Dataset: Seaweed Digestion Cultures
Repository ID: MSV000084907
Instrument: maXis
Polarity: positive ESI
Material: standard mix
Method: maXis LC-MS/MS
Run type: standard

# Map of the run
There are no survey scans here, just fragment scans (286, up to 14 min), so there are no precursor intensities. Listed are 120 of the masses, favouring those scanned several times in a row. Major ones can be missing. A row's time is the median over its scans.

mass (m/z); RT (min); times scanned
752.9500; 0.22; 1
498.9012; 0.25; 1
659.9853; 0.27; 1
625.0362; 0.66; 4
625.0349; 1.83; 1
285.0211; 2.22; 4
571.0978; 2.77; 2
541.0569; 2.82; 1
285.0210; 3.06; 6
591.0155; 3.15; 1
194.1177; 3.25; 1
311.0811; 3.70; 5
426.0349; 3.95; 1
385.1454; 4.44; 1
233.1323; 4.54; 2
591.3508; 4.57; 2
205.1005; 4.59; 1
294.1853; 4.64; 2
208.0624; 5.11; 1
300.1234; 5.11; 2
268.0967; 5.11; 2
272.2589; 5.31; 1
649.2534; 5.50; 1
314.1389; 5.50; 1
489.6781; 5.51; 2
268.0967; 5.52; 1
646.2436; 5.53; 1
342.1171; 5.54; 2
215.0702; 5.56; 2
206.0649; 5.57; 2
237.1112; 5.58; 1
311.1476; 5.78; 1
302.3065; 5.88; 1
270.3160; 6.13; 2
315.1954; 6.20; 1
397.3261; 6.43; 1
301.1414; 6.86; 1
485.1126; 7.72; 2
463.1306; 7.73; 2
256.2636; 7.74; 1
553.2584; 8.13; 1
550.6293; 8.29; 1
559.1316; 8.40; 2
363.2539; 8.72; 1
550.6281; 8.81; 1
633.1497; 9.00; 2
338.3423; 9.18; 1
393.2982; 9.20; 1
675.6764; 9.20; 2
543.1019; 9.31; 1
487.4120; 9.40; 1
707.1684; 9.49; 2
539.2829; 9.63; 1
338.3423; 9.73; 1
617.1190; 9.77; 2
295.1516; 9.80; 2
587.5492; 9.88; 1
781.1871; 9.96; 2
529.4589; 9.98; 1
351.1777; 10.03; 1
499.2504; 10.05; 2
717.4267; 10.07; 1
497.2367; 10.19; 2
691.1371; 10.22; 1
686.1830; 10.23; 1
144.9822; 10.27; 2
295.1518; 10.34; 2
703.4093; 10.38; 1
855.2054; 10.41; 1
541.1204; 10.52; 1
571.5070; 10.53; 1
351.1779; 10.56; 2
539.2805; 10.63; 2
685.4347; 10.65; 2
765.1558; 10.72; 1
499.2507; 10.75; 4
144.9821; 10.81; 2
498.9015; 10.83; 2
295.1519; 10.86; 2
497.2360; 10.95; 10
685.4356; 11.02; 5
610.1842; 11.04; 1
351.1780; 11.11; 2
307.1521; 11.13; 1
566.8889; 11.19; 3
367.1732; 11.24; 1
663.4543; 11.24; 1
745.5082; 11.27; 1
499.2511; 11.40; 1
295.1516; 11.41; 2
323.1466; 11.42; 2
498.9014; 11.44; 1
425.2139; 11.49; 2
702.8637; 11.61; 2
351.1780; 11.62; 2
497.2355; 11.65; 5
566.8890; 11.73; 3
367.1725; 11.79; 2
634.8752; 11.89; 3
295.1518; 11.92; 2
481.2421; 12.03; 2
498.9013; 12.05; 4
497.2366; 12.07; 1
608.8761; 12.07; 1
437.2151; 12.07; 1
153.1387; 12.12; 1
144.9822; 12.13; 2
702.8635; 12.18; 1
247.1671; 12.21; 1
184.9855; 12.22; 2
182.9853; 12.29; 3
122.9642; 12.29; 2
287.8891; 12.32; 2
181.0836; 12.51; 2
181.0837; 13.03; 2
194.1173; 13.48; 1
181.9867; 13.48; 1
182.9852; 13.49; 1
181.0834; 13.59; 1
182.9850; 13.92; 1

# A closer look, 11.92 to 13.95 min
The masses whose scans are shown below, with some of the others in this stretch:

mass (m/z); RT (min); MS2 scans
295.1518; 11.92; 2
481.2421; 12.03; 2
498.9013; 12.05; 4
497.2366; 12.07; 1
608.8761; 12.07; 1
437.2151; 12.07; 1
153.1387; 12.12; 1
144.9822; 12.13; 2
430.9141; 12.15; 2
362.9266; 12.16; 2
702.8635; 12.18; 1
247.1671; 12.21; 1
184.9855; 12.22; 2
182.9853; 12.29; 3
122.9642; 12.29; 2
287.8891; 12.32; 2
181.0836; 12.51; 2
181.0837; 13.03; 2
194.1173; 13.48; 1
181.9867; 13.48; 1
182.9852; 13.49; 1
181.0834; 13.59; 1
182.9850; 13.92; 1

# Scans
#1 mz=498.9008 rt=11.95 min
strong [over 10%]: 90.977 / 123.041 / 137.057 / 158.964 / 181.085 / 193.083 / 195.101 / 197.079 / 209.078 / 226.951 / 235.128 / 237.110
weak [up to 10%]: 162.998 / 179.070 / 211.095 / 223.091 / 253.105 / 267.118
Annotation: Likely salt cluster ion. (p = 0.64)

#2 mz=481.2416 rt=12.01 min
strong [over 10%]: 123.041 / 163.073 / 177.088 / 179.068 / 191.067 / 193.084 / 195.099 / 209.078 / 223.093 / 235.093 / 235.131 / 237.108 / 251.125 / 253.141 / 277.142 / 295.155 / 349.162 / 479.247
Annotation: Best ion formula, uncertain: C23H38NaO9+. Another ion of the same compound would help confirm this.

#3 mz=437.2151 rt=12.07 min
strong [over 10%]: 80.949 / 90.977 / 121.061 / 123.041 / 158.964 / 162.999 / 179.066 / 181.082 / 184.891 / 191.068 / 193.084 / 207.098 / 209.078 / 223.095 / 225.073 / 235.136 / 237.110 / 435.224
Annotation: Best ion formula, uncertain: C21H34NaO8+.

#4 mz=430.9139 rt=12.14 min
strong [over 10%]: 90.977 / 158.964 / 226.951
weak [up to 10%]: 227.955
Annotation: Likely salt cluster ion. (p = 0.84)

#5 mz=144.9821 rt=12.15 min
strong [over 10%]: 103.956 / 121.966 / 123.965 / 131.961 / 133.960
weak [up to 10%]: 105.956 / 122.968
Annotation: Likely inorganic or metal-containing ion. (p = 0.80)

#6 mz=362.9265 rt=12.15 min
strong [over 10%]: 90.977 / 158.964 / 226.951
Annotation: Likely salt cluster ion. (p = 0.94)

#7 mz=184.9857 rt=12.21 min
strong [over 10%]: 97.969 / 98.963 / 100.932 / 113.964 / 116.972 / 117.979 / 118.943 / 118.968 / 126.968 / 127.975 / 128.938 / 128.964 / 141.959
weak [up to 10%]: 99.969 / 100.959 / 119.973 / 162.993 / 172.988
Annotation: Likely inorganic or metal-containing ion. (p = 0.80)

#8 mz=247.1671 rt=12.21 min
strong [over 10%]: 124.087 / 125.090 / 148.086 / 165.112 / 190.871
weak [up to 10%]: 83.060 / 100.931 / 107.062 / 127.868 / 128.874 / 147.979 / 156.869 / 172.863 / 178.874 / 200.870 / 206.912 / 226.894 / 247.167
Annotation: Best ion formula, uncertain: C12H19N6+. The call may need more than this one scan. (p = 0.65).
Assigned peaks:
m/z 83.060 C4H7N2+
m/z 124.087 C6H10N3+
m/z 148.086 C8H10N3+ (C4H9N3 lost)
m/z 247.167 precursor

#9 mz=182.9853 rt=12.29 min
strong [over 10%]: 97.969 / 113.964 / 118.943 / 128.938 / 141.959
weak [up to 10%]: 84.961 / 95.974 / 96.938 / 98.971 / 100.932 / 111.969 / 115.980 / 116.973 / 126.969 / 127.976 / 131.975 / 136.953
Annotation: Likely inorganic or metal-containing ion. (p = 0.80)

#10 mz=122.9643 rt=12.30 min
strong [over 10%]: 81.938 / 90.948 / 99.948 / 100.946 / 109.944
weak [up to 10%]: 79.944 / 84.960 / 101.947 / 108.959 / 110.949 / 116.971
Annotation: Likely inorganic or metal-containing ion. (p = 0.80)

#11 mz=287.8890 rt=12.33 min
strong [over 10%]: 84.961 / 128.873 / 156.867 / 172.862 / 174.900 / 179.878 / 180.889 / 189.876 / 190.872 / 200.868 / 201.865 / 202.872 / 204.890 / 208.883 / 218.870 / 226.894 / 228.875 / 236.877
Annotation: Likely inorganic or metal-containing ion. (p = 0.80)

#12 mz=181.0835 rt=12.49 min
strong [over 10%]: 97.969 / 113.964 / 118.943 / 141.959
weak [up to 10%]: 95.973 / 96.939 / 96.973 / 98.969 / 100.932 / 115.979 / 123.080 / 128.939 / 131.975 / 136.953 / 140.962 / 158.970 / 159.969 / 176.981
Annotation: Likely inorganic or metal-containing ion. (p = 0.80)

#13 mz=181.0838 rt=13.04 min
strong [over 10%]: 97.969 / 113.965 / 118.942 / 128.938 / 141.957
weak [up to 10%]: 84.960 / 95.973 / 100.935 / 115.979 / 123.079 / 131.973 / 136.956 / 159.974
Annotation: Likely inorganic or metal-containing ion. (p = 0.80)

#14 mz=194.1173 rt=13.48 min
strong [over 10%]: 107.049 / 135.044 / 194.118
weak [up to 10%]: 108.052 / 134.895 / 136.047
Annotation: The ion is C11H16NO2+. (p = 1.00).
Ranked candidates:
(4-carboxyphenyl)methyl-trimethylazanium, C[N+](C)(C)Cc1ccc(C(=O)O)cc1 as [M]+: 14%
2-phenyl-2-(trimethylazaniumyl)acetate, C[N+](C)(C)C(C(=O)[O-])c1ccccc1 as [M+H]+: 3%
C[N+](C)(C)CC(=O)c1ccc(O)cc1 as [M]+ (in silico): 3%
something else: 80%
Assigned peaks:
m/z 107.049 C7H7O+ (C4H9NO lost)
m/z 135.044 C8H7O2+ (C3H9N lost)
m/z 194.118 precursor

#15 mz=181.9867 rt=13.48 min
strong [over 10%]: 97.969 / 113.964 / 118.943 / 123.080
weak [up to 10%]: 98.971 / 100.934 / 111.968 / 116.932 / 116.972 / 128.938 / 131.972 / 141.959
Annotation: Likely inorganic or metal-containing ion. (p = 0.80)

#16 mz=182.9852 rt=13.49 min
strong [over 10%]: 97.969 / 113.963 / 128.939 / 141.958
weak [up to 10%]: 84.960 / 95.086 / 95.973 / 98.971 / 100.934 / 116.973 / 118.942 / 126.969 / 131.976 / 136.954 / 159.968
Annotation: Likely inorganic or metal-containing ion. (p = 0.80)

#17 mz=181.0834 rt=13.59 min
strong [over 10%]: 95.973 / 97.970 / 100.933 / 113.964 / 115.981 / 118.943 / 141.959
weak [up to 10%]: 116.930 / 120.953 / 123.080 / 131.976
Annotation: Likely inorganic or metal-containing ion. (p = 0.80)

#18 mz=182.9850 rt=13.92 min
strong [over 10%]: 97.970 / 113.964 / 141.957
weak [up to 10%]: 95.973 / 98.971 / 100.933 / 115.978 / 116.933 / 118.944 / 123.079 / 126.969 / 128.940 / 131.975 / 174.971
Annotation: Likely inorganic or metal-containing ion. (p = 0.80)

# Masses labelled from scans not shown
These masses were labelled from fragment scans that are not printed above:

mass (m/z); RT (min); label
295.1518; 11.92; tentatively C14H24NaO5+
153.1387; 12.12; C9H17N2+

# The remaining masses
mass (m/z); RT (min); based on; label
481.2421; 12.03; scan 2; tentatively C23H38NaO9+
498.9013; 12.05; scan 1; probably a salt cluster ion
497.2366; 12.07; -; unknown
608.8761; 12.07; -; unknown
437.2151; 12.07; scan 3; tentatively C21H34NaO8+
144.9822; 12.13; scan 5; probably an inorganic or metal-containing ion
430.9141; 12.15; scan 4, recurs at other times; probably a salt cluster ion (perhaps background, or a peak's tail)
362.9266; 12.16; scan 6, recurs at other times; probably a salt cluster ion (perhaps background, or a peak's tail)
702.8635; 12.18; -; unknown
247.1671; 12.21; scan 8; tentatively C12H19N6+
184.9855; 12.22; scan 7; probably an inorganic or metal-containing ion
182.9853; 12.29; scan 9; probably an inorganic or metal-containing ion
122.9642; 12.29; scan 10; probably an inorganic or metal-containing ion
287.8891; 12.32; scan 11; probably an inorganic or metal-containing ion
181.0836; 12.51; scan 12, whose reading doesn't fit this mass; unknown
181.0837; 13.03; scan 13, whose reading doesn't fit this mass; unknown
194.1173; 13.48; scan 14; C11H16NO2+
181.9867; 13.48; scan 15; probably an inorganic or metal-containing ion
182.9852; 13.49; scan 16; probably an inorganic or metal-containing ion
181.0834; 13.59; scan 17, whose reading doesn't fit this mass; unknown
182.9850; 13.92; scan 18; probably an inorganic or metal-containing ion